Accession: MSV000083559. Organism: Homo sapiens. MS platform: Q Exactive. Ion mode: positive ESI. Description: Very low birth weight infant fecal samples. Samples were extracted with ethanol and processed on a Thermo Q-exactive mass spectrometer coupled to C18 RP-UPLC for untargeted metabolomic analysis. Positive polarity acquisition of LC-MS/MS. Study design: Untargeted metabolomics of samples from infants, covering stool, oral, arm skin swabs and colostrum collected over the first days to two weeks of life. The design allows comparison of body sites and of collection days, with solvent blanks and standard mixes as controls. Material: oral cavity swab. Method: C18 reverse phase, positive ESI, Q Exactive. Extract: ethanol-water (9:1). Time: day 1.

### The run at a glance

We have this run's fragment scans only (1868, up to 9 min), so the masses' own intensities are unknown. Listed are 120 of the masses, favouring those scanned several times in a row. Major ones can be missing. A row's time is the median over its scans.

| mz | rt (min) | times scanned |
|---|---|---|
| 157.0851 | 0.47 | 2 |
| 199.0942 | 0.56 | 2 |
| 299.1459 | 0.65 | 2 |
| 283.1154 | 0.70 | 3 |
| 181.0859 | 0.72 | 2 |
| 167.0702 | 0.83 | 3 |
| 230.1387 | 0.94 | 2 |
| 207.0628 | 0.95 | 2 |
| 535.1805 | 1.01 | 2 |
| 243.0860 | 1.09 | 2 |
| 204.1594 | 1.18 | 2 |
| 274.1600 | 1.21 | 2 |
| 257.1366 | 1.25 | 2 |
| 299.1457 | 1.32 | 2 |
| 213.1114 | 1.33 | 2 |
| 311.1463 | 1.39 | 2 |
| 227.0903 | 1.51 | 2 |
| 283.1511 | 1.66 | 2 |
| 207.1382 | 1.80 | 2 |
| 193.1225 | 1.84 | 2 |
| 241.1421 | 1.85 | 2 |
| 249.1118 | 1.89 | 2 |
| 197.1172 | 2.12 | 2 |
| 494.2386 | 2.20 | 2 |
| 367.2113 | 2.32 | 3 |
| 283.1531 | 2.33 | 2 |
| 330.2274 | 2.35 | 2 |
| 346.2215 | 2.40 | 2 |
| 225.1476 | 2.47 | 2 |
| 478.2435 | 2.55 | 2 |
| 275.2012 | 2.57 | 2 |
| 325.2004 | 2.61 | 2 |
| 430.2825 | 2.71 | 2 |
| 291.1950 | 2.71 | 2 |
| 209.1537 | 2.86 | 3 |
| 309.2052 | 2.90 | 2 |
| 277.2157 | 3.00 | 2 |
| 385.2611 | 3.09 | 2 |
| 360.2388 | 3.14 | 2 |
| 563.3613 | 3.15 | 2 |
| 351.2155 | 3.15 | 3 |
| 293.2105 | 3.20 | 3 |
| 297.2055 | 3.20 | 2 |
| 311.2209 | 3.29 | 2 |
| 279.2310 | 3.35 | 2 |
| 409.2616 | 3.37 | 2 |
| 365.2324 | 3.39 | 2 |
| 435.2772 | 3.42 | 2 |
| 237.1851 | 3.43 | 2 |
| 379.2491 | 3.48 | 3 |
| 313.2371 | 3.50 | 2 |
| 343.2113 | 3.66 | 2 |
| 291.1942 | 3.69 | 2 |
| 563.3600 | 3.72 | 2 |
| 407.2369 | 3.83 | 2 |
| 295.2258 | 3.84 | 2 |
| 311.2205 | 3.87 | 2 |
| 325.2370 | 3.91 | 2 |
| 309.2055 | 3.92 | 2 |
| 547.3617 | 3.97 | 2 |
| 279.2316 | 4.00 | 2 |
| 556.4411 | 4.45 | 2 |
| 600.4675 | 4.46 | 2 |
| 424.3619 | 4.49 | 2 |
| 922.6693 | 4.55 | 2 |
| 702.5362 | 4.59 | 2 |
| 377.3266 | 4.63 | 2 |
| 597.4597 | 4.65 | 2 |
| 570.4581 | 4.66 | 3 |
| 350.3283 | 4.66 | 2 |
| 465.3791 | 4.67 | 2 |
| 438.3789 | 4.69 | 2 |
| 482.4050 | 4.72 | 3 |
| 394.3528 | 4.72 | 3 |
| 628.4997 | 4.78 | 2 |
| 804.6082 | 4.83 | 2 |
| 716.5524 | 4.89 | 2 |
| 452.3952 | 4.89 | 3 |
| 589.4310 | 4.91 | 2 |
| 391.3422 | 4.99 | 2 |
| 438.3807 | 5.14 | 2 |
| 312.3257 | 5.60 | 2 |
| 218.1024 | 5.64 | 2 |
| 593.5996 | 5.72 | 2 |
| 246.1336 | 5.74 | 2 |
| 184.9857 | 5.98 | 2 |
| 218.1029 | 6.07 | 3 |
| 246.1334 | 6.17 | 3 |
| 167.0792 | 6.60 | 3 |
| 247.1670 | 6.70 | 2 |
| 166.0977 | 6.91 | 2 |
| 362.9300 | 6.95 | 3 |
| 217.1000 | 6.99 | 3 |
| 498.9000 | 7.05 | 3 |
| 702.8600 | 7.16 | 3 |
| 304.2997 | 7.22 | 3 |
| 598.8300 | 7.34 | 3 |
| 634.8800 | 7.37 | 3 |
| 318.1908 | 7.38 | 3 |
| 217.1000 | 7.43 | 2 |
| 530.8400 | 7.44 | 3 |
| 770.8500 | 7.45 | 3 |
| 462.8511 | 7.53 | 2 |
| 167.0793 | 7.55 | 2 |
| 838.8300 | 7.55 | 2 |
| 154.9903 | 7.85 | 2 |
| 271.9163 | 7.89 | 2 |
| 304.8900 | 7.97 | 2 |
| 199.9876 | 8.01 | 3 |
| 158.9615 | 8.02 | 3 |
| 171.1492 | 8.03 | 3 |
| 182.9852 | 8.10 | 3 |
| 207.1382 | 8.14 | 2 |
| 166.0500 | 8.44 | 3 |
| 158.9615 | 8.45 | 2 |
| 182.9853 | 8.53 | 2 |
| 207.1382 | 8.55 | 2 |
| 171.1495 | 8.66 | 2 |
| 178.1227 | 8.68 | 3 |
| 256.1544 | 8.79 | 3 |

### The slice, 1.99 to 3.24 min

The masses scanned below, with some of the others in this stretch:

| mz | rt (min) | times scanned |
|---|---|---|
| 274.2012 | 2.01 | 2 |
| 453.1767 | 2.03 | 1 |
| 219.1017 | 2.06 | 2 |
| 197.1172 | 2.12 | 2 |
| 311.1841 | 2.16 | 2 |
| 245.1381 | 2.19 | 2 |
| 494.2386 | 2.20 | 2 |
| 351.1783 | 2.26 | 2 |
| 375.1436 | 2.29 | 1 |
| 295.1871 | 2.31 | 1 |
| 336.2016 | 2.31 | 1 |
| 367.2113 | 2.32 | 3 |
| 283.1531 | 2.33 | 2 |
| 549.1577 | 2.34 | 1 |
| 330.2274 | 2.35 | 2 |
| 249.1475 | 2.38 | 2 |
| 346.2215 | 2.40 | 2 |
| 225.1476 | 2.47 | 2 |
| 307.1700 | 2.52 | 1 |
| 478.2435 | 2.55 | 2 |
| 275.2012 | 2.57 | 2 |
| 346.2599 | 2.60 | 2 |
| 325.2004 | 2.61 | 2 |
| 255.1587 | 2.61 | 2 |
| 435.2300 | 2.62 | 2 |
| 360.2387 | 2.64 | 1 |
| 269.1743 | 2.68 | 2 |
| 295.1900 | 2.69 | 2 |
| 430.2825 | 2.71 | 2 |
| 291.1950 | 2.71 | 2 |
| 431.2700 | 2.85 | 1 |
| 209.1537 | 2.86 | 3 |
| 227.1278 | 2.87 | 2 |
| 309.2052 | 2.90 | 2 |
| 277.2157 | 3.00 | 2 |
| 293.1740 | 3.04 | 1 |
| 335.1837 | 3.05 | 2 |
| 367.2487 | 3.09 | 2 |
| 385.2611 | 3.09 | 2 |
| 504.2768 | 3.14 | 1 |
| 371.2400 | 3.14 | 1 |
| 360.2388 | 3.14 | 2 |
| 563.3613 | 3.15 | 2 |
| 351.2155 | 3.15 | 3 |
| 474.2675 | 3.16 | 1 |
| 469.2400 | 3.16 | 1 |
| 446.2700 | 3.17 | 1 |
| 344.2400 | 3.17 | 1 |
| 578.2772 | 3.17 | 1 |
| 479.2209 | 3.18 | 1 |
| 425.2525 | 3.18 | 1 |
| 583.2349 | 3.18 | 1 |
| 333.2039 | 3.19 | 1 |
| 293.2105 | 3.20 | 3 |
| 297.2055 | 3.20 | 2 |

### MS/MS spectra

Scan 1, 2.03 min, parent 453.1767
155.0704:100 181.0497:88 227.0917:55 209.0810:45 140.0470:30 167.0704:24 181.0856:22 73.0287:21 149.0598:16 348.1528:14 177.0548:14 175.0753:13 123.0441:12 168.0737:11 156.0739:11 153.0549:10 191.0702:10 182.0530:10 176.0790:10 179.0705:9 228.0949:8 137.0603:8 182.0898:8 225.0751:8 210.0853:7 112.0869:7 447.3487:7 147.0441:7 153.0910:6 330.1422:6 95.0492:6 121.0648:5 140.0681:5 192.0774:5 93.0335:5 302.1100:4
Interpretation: The ion is C22H29O10+. Likely class: Organooxygen compounds.
Peak assignments: 73.0287 C3H5O2+; 93.0335 C6H5O+; 95.0492 C6H7O+; 121.0648 C8H9O+; 123.0441 C7H7O2+; 137.0603 C8H9O2+; 140.0470 C7H8O3+•; 147.0441 C9H7O2+; 149.0598 C9H9O2+; 153.0549 C8H9O3+; 153.0910 C9H13O2+; 155.0704 C8H11O3+; 167.0704 C9H11O3+; 175.0753 C11H11O2+; 177.0548 C10H9O3+; 179.0705 C10H11O3+; 181.0497 C9H9O4+; 181.0856 C10H13O3+; 191.0702 C11H11O3+; 209.0810 C11H13O4+; 225.0751 C11H13O5+; 227.0917 C11H15O5+

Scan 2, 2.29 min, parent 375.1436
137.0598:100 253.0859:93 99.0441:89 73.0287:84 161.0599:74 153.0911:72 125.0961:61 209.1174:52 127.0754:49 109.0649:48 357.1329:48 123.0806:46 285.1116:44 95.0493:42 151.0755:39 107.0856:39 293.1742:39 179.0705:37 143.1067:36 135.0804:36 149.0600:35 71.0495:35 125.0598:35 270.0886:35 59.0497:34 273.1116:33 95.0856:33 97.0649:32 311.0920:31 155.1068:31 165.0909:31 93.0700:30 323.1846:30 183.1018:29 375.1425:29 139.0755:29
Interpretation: Level 4: C20H22O7 | [M+H]+.
Peak assignments: 59.0497 C3H7O+; 71.0495 C4H7O+; 73.0287 C3H5O2+; 93.0700 C7H9+; 95.0493 C6H7O+; 95.0856 C7H11+; 97.0649 C6H9O+; 99.0441 C5H7O2+; 107.0856 C8H11+; 109.0649 C7H9O+; 125.0598 C7H9O2+; 125.0961 C8H13O+; 127.0754 C7H11O2+; 135.0804 C9H11O+; 137.0598 C8H9O2+; 139.0755 C8H11O2+; 143.1067 C8H15O2+; 149.0600 C9H9O2+; 151.0755 C9H11O2+; 153.0911 C9H13O2+; 155.1068 C9H15O2+; 161.0599 C10H9O2+; 165.0909 C10H13O2+; 179.0705 C10H11O3+; 183.1018 C10H15O3+; 209.1174 C12H17O3+; 253.0859 C16H13O3+; 270.0886 C16H14O4+•; 273.1116 C16H17O4+; 285.1116 C17H17O4+ (C3H6O3 lost); 311.0920 C18H15O5+; 357.1329 C20H21O6+ (H2O lost); 375.1425 C20H23O7+ (precursor)

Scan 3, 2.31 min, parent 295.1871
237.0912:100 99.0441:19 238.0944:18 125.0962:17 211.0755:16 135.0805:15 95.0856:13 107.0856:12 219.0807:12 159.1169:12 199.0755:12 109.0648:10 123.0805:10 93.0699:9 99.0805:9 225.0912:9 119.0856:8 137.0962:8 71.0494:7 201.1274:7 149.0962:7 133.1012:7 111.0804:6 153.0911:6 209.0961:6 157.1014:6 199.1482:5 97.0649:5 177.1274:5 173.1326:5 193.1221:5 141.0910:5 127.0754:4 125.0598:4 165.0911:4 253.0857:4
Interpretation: Ion formula probably C15H28NaO4+. Another ion of the same compound would help confirm this. Much of the strong signal is not assigned to this ion.

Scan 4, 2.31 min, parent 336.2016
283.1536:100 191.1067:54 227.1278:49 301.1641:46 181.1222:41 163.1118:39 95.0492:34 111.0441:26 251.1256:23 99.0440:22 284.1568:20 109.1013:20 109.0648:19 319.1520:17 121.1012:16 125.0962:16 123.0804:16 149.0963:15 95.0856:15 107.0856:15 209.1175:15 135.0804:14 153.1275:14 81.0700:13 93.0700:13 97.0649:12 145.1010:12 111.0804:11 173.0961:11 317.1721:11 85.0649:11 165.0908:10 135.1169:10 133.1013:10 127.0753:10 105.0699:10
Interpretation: Likely formula C15H26O7 ([M+NH4]+, ion C15H30NO7+).
Peak assignments: 81.0700 C6H9+; 85.0649 C5H9O+; 93.0700 C7H9+; 95.0492 C6H7O+; 95.0856 C7H11+; 97.0649 C6H9O+; 99.0440 C5H7O2+; 105.0699 C8H9+; 107.0856 C8H11+; 109.0648 C7H9O+; 109.1013 C8H13+; 111.0441 C6H7O2+; 111.0804 C7H11O+; 121.1012 C9H13+; 125.0962 C8H13O+; 127.0753 C7H11O2+; 133.1013 C10H13+; 135.0804 C9H11O+; 135.1169 C10H15+; 145.1010 C11H13+; 149.0963 C10H13O+; 153.1275 C10H17O+; 163.1118 C11H15O+; 165.0908 C10H13O2+; 173.0961 C12H13O+; 181.1222 C11H17O2+; 191.1067 C12H15O2+; 209.1175 C12H17O3+; 227.1278 C12H19O4+; 283.1536 C15H23O5+ (2 H2O + NH3 lost); 301.1641 C15H25O6+ (H2O + NH3 lost)

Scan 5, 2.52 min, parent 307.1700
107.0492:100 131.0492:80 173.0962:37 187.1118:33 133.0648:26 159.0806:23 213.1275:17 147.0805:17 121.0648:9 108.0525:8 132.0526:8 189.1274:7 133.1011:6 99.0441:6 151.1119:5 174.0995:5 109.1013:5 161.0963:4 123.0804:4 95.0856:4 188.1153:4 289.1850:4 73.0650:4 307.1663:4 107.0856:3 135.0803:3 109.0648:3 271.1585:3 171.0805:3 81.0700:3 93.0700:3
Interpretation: The ion is C21H23O2+.
Peak assignments: 95.0856 C7H11+; 99.0441 C5H7O2+; 107.0492 C7H7O+; 109.1013 C8H13+; 121.0648 C8H9O+; 131.0492 C9H7O+; 133.0648 C9H9O+; 133.1011 C10H13+; 147.0805 C10H11O+; 151.1119 C10H15O+; 159.0806 C11H11O+; 161.0963 C11H13O+; 173.0962 C12H13O+; 187.1118 C13H15O+; 189.1274 C13H17O+; 213.1275 C15H17O+ (C6H6O lost); 307.1663 C21H23O2+ (precursor)

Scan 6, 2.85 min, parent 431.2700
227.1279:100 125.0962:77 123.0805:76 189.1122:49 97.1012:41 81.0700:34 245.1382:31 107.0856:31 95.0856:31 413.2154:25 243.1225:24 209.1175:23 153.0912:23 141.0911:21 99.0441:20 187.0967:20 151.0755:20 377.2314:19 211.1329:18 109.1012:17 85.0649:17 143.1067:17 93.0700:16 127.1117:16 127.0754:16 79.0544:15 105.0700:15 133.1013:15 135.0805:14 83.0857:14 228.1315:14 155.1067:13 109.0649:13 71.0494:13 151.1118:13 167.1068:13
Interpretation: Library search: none. No confident formula. Low-mass fragments fit 133.1013 C10H13+, 109.1012 C8H13+, 109.0649 C7H9O+, 107.0856 C8H11+, 105.0700 C8H9+, 97.1012 C7H13+, 95.0856 C7H11+, 93.0700 C7H9+, 85.0649 C5H9O+, 83.0857 C6H11+, 81.0700 C6H9+, 79.0544 C6H7+, 71.0494 C4H7O+.

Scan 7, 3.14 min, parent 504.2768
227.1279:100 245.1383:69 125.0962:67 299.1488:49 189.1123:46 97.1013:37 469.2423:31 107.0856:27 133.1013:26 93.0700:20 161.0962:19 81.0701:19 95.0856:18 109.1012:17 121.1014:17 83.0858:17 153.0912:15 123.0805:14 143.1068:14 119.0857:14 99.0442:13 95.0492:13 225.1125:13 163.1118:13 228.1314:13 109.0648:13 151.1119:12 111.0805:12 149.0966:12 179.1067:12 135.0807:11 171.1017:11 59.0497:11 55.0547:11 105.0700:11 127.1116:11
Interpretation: Ion formula probably C24H42NO10+. A better scan would help confirm this.
Peak assignments: 55.0547 C4H7+; 59.0497 C3H7O+; 81.0701 C6H9+; 83.0858 C6H11+; 93.0700 C7H9+; 95.0492 C6H7O+; 95.0856 C7H11+; 97.1013 C7H13+; 99.0442 C5H7O2+; 105.0700 C8H9+; 107.0856 C8H11+; 109.0648 C7H9O+; 109.1012 C8H13+; 111.0805 C7H11O+; 119.0857 C9H11+; 121.1014 C9H13+; 125.0962 C8H13O+; 127.1116 C8H15O+; 133.1013 C10H13+; 135.0807 C9H11O+; 143.1068 C8H15O2+; 149.0966 C10H13O+; 151.1119 C10H15O+; 153.0912 C9H13O2+; 161.0962 C11H13O+; 163.1118 C11H15O+; 171.1017 C9H15O3+; 179.1067 C11H15O2+; 189.1123 C9H17O4+; 225.1125 C12H17O4+; 227.1279 C12H19O4+; 245.1383 C12H21O5+; 299.1488 C15H23O6+; 469.2423 C24H37O9+ (H2O + NH3 lost)

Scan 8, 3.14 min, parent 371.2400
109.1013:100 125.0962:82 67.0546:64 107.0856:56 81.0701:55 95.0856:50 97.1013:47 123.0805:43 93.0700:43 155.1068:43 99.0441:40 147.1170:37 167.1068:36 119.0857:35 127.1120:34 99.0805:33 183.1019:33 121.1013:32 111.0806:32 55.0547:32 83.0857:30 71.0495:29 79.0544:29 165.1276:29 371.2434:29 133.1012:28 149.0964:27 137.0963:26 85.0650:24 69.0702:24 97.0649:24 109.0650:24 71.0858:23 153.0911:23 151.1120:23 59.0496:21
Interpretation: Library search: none. Candidate ion formulas, none certain: C18H36NaO6+, score 0.32. Low-mass fragments fit 165.1276 C11H17O+, 151.1120 C10H15O+, 149.0964 C10H13O+, 147.1170 C11H15+, 137.0963 C9H13O+, 133.1012 C10H13+, 127.1120 C8H15O+, 125.0962 C8H13O+, 121.1013 C9H13+, 119.0857 C9H11+, 111.0806 C7H11O+, 109.1013 C8H13+, 109.0650 C7H9O+, 107.0856 C8H11+, 99.0805 C6H11O+, 99.0441 C5H7O2+, 97.1013 C7H13+, 97.0649 C6H9O+, 95.0856 C7H11+, 93.0700 C7H9+, 85.0650 C5H9O+, 83.0857 C6H11+, 81.0701 C6H9+, 79.0544 C6H7+, 71.0858 C5H11+, 71.0495 C4H7O+, 69.0702 C5H9+, 67.0546 C5H7+, 59.0496 C3H7O+, 55.0547 C4H7+.

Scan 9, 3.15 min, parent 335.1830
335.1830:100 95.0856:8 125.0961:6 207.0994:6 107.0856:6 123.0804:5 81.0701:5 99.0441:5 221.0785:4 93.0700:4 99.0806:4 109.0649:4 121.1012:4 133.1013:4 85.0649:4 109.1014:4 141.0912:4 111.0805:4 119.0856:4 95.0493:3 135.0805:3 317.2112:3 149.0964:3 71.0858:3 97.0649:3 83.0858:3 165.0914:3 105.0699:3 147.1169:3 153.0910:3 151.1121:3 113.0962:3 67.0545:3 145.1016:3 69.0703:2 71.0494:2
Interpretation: Likely formula C17H28O5 ([M+Na]+, ion C17H28NaO5+). A better scan would help confirm this.
Peak assignments: 67.0545 C5H7+; 69.0703 C5H9+; 71.0494 C4H7O+; 71.0858 C5H11+; 81.0701 C6H9+; 83.0858 C6H11+; 85.0649 C5H9O+; 93.0700 C7H9+; 95.0493 C6H7O+; 95.0856 C7H11+; 97.0649 C6H9O+; 99.0441 C5H7O2+; 99.0806 C6H11O+; 105.0699 C8H9+; 107.0856 C8H11+; 109.0649 C7H9O+; 109.1014 C8H13+; 111.0805 C7H11O+; 113.0962 C7H13O+; 119.0856 C9H11+; 121.1012 C9H13+; 125.0961 C8H13O+; 133.1013 C10H13+; 135.0805 C9H11O+; 141.0912 C8H13O2+; 145.1016 C11H13+; 147.1169 C11H15+; 149.0964 C10H13O+; 151.1121 C10H15O+; 153.0910 C9H13O2+; 165.0914 C10H13O2+; 207.0994 C10H16NaO3+; 221.0785 C10H14NaO4+; 335.1830 C17H28NaO5+ (precursor)

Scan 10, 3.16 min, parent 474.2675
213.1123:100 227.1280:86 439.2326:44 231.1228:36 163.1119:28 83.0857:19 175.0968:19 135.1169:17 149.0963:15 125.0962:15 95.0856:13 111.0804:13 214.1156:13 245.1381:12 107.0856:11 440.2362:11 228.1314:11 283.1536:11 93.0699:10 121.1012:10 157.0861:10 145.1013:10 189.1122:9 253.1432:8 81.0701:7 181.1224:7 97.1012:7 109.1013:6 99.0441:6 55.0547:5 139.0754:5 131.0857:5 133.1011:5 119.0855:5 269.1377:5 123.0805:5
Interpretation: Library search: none. Candidate ion formulas, none certain: C23H40NO9+, score 0.10. Losses from the precursor: H2O + NH3 to 439.2326. Low-mass fragments fit 163.1119 C11H15O+, 157.0861 C8H13O3+, 149.0963 C10H13O+, 145.1013 C11H13+, 135.1169 C10H15+, 133.1011 C10H13+, 131.0857 C10H11+, 121.1012 C9H13+, 119.0855 C9H11+, 109.1013 C8H13+, 107.0856 C8H11+, 97.1012 C7H13+, 95.0856 C7H11+, 93.0699 C7H9+, 83.0857 C6H11+, 81.0701 C6H9+, 55.0547 C4H7+.

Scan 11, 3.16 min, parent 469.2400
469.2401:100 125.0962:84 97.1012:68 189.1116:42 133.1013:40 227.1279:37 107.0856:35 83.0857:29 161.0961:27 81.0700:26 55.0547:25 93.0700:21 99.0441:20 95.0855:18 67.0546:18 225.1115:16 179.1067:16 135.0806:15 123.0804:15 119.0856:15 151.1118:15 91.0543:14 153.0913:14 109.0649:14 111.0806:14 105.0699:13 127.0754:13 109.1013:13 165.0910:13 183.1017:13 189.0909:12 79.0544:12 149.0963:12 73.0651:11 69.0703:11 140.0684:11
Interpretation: Ion formula probably C22H38NaO9+.
Peak assignments: 55.0547 C4H7+; 67.0546 C5H7+; 69.0703 C5H9+; 73.0651 C4H9O+; 79.0544 C6H7+; 81.0700 C6H9+; 83.0857 C6H11+; 91.0543 C7H7+; 93.0700 C7H9+; 95.0855 C7H11+; 97.1012 C7H13+; 99.0441 C5H7O2+; 105.0699 C8H9+; 107.0856 C8H11+; 109.0649 C7H9O+; 109.1013 C8H13+; 111.0806 C7H11O+; 119.0856 C9H11+; 125.0962 C8H13O+; 127.0754 C7H11O2+; 133.1013 C10H13+; 135.0806 C9H11O+; 149.0963 C10H13O+; 151.1118 C10H15O+; 153.0913 C9H13O2+; 161.0961 C11H13O+; 165.0910 C10H13O2+; 179.1067 C11H15O2+; 183.1017 C10H15O3+; 189.0909 C12H13O2+; 189.1116 C9H17O4+; 225.1115 C12H17O4+; 227.1279 C12H19O4+; 469.2401 C22H38NaO9+ (precursor)

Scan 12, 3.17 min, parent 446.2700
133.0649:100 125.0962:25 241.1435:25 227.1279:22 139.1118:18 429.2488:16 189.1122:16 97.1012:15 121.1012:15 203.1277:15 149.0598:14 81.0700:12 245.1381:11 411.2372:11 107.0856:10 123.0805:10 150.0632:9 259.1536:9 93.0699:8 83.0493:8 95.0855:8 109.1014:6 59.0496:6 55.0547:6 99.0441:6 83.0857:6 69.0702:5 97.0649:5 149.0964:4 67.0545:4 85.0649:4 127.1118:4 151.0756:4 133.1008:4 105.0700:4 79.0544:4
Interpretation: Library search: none. No confident formula. Low-mass fragments fit 121.1012 C9H13+, 109.1014 C8H13+, 107.0856 C8H11+, 99.0441 C5H7O2+, 97.1012 C7H13+, 95.0855 C7H11+, 93.0699 C7H9+, 83.0857 C6H11+, 83.0493 C5H7O+, 81.0700 C6H9+, 69.0702 C5H9+, 59.0496 C3H7O+, 55.0547 C4H7+.

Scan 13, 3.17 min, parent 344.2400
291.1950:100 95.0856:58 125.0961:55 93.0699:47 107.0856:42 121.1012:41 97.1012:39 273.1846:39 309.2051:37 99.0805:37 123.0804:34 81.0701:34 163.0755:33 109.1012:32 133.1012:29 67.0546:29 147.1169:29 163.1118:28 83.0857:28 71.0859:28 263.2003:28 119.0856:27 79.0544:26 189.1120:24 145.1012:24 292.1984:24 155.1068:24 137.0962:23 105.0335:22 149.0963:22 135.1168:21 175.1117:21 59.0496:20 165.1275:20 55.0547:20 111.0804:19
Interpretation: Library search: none. No confident formula. Low-mass fragments fit 147.1169 C11H15+, 145.1012 C11H13+, 137.0962 C9H13O+, 135.1168 C10H15+, 133.1012 C10H13+, 121.1012 C9H13+, 119.0856 C9H11+, 109.1012 C8H13+, 107.0856 C8H11+, 97.1012 C7H13+, 95.0856 C7H11+, 93.0699 C7H9+, 83.0857 C6H11+, 81.0701 C6H9+, 79.0544 C6H7+, 71.0859 C5H11+, 67.0546 C5H7+, 59.0496 C3H7O+, 55.0547 C4H7+.

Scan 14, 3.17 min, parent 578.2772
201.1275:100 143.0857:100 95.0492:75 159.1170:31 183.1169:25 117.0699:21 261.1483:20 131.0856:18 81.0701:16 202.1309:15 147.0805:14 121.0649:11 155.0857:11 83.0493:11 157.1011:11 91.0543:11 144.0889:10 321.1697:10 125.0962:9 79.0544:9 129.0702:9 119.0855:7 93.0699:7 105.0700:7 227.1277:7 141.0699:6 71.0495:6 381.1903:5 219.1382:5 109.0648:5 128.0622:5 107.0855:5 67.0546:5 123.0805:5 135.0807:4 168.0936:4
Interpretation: Likely formula C26H40O13 ([M+NH4]+, ion C26H44NO13+).
Peak assignments: 67.0546 C5H7+; 71.0495 C4H7O+; 79.0544 C6H7+; 81.0701 C6H9+; 83.0493 C5H7O+; 91.0543 C7H7+; 93.0699 C7H9+; 95.0492 C6H7O+; 105.0700 C8H9+; 107.0855 C8H11+; 109.0648 C7H9O+; 117.0699 C9H9+; 119.0855 C9H11+; 121.0649 C8H9O+; 125.0962 C8H13O+; 129.0702 C10H9+; 131.0856 C10H11+; 135.0807 C9H11O+; 141.0699 C11H9+; 143.0857 C11H11+; 147.0805 C10H11O+; 155.0857 C12H11+; 157.1011 C12H13+; 159.1170 C12H15+; 183.1169 C14H15+; 201.1275 C14H17O+; 219.1382 C14H19O2+; 227.1277 C12H19O4+; 261.1483 C16H21O3+; 321.1697 C18H25O5+; 381.1903 C20H29O7+

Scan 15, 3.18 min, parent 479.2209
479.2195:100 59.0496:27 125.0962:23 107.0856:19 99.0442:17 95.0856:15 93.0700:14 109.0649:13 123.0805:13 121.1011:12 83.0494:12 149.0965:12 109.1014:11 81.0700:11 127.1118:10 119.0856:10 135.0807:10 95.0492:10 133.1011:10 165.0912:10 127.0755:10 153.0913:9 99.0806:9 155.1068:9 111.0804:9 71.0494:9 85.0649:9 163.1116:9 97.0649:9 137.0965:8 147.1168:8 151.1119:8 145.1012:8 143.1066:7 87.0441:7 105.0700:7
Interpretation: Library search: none. Candidate ion formulas, none certain: C32H31O4+, score 0.66. Assuming C32H31O4+: fragment formulas: 165.0912 C10H13O2+, 163.1116 C11H15O+, 155.1068 C9H15O2+, 153.0913 C9H13O2+, 151.1119 C10H15O+, 149.0965 C10H13O+, 147.1168 C11H15+, 145.1012 C11H13+, 143.1066 C8H15O2+, 137.0965 C9H13O+, 135.0807 C9H11O+, 133.1011 C10H13+, 127.1118 C8H15O+, 127.0755 C7H11O2+, 125.0962 C8H13O+, 121.1011 C9H13+, 119.0856 C9H11+, 111.0804 C7H11O+, 109.1014 C8H13+, 109.0649 C7H9O+, 107.0856 C8H11+, 105.0700 C8H9+, 99.0806 C6H11O+, 99.0442 C5H7O2+, 97.0649 C6H9O+, 95.0856 C7H11+, 95.0492 C6H7O+, 93.0700 C7H9+, 87.0441 C4H7O2+, 85.0649 C5H9O+, 83.0494 C5H7O+, 81.0700 C6H9+, 71.0494 C4H7O+, 59.0496 C3H7O+.

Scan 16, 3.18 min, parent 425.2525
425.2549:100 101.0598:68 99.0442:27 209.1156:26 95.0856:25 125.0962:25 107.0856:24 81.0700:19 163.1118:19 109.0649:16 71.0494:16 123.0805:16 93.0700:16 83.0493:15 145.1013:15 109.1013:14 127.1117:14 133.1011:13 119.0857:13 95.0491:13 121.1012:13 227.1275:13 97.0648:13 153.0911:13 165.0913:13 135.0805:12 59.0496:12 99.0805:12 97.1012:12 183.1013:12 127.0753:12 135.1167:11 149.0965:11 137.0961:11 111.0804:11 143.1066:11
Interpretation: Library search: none. No confident formula. Low-mass fragments fit 149.0965 C10H13O+, 145.1013 C11H13+, 135.1167 C10H15+, 133.1011 C10H13+, 121.1012 C9H13+, 119.0857 C9H11+, 109.1013 C8H13+, 107.0856 C8H11+, 101.0598 C5H9O2+, 99.0805 C6H11O+, 99.0442 C5H7O2+, 97.1012 C7H13+, 95.0856 C7H11+, 93.0700 C7H9+, 83.0493 C5H7O+, 81.0700 C6H9+, 71.0494 C4H7O+, 59.0496 C3H7O+.

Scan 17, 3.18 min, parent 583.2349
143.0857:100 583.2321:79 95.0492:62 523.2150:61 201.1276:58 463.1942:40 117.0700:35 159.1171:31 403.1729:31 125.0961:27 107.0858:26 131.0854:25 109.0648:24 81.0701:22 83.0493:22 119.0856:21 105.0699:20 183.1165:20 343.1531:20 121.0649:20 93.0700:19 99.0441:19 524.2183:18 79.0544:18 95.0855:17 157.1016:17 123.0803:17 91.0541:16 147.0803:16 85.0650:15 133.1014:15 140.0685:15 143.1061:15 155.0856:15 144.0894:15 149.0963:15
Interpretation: Elutes with scan 14, and the two masses fit one molecule, C26H40O13, as [M+NH4]+ there and [M+Na]+ here. Without that clue: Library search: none. Candidate ion formulas, none certain: C23H39N2O15+, score 0.61. Assuming C23H39N2O15+: peaks explained: 523.2150 C21H35N2O13+, 463.1942 C19H31N2O11+, 403.1729 C17H27N2O9+, 343.1531 C20H23O5+, 201.1276 C14H17O+, 183.1165 C14H15+, 159.1171 C12H15+, 157.1016 C12H13+, 155.0856 C12H11+, 149.0963 C10H13O+, 147.0803 C10H11O+, 143.1061 C8H15O2+, 143.0857 C11H11+, 133.1014 C10H13+, 131.0854 C10H11+, 125.0961 C8H13O+, 121.0649 C8H9O+, 119.0856 C9H11+, 117.0700 C9H9+, 109.0648 C7H9O+, 107.0858 C8H11+, 105.0699 C8H9+, 99.0441 C5H7O2+, 95.0855 C7H11+, 95.0492 C6H7O+, 93.0700 C7H9+, 91.0541 C7H7+, 85.0650 C5H9O+, 83.0493 C5H7O+, 81.0701 C6H9+, 79.0544 C6H7+. Losses from the precursor: C2H4O2 to 523.2150, C6H12O6 to 403.1729.

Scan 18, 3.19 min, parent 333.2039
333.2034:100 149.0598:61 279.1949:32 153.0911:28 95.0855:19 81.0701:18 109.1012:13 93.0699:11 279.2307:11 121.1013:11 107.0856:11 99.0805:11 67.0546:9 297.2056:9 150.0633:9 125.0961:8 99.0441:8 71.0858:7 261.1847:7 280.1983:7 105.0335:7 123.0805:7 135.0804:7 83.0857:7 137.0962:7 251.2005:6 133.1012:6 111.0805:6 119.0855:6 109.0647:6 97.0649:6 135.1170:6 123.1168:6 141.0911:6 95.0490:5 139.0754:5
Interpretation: Ion formula probably C18H30NaO4+. Another ion of the same compound would help confirm this.
Peak assignments: 67.0546 C5H7+; 71.0858 C5H11+; 81.0701 C6H9+; 83.0857 C6H11+; 93.0699 C7H9+; 95.0490 C6H7O+; 95.0855 C7H11+; 97.0649 C6H9O+; 99.0441 C5H7O2+; 99.0805 C6H11O+; 105.0335 C7H5O+; 107.0856 C8H11+; 109.0647 C7H9O+; 109.1012 C8H13+; 111.0805 C7H11O+; 119.0855 C9H11+; 121.1013 C9H13+; 123.1168 C9H15+; 125.0961 C8H13O+; 133.1012 C10H13+; 135.0804 C9H11O+; 135.1170 C10H15+; 137.0962 C9H13O+; 139.0754 C8H11O2+; 141.0911 C8H13O2+; 149.0598 C9H9O2+; 153.0911 C9H13O2+; 251.2005 C16H27O2+ (C2H3NaO2 lost); 261.1847 C17H25O2+; 279.1949 C17H27O3+ (CH3NaO lost); 297.2056 C17H29O4+ (CHNa lost); 333.2034 C18H30NaO4+ (precursor)

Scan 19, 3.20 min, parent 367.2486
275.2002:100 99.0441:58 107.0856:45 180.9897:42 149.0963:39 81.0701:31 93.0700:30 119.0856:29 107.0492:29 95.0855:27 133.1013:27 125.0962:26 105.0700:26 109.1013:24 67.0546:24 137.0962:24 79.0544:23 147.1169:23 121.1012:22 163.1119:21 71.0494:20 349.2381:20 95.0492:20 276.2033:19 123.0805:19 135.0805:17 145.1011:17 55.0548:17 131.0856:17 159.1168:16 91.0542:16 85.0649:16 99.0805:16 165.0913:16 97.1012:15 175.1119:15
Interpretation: A weak lead: MG 18:4;O, C21H34O5, [M+H]+.
Peak assignments: 55.0548 C4H7+; 67.0546 C5H7+; 71.0494 C4H7O+; 79.0544 C6H7+; 81.0701 C6H9+; 85.0649 C5H9O+; 91.0542 C7H7+; 93.0700 C7H9+; 95.0492 C6H7O+; 95.0855 C7H11+; 97.1012 C7H13+; 99.0441 C5H7O2+; 99.0805 C6H11O+; 105.0700 C8H9+; 107.0492 C7H7O+; 107.0856 C8H11+; 109.1013 C8H13+; 119.0856 C9H11+; 121.1012 C9H13+; 125.0962 C8H13O+; 131.0856 C10H11+; 133.1013 C10H13+; 135.0805 C9H11O+; 137.0962 C9H13O+; 145.1011 C11H13+; 147.1169 C11H15+; 149.0963 C10H13O+; 159.1168 C12H15+; 163.1119 C11H15O+; 165.0913 C10H13O2+; 175.1119 C12H15O+; 275.2002 C18H27O2+ (C3H8O3 lost); 349.2381 C21H33O4+ (H2O lost)

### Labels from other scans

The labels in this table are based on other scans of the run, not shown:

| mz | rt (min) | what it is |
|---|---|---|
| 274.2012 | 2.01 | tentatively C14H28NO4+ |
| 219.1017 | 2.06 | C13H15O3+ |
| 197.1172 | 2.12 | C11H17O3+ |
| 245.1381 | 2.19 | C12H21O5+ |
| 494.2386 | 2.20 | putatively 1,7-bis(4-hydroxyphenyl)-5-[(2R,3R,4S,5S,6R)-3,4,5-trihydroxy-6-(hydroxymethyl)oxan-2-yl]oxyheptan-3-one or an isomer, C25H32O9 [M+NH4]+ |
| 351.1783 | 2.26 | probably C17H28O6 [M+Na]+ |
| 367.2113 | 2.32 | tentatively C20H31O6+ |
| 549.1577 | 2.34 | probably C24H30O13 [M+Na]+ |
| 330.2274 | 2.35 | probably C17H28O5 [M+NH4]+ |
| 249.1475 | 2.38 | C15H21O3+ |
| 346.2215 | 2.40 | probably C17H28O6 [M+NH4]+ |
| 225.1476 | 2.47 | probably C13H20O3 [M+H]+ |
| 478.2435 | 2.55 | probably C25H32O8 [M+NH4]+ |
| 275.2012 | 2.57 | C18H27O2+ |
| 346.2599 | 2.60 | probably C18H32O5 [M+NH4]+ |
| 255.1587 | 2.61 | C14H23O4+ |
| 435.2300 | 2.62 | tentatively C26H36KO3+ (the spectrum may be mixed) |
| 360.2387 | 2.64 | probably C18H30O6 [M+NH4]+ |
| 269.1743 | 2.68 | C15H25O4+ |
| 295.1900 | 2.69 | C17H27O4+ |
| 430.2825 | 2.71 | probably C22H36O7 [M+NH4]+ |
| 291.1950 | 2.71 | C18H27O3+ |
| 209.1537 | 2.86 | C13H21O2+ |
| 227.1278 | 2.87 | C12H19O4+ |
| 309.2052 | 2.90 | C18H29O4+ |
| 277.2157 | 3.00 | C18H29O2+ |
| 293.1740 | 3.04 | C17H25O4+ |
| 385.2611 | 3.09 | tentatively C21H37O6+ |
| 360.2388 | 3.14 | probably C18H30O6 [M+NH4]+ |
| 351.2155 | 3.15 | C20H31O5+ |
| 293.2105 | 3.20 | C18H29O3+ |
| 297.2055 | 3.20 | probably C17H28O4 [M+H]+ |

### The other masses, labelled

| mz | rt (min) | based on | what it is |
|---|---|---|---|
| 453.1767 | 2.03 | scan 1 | C22H29O10+ |
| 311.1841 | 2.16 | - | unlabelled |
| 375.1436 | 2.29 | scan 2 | probably C20H22O7 [M+H]+ |
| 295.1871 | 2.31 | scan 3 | tentatively C15H28NaO4+ (the spectrum may be mixed) |
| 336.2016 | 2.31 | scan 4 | probably C15H26O7 [M+NH4]+ |
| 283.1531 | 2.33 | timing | probably [M+H-2H2O]+ of the molecule that gives 336.2016 (C15H26O7) |
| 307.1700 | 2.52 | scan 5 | C21H23O2+ |
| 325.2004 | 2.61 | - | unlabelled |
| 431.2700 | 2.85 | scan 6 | unlabelled |
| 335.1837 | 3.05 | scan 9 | probably C17H28O5 [M+Na]+ |
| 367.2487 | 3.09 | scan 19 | tentatively MG 18:4;O, C21H34O5 [M+H]+ |
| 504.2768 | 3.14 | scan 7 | tentatively C24H42NO10+ |
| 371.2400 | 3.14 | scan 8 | unlabelled |
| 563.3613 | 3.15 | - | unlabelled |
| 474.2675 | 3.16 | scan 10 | unlabelled |
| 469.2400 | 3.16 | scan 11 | tentatively C22H38NaO9+ |
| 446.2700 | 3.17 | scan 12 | unlabelled |
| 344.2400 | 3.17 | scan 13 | unlabelled |
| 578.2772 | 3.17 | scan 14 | probably C26H40O13 [M+NH4]+ |
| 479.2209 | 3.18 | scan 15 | unlabelled |
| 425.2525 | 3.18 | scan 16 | unlabelled |
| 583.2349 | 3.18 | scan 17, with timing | probably [M+Na]+ of the molecule that gives 578.2772 (C26H40O13) |
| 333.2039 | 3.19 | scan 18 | tentatively C18H30NaO4+ |

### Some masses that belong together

- At 2.31 min, 2 masses probably come from one molecule, C15H26O7: 336.2016 [M+NH4]+ and 283.1531 [M+H-2H2O]+.
- At 3.17 min, 2 masses probably come from one molecule, C26H40O13: 578.2772 [M+NH4]+ and 583.2349 [M+Na]+.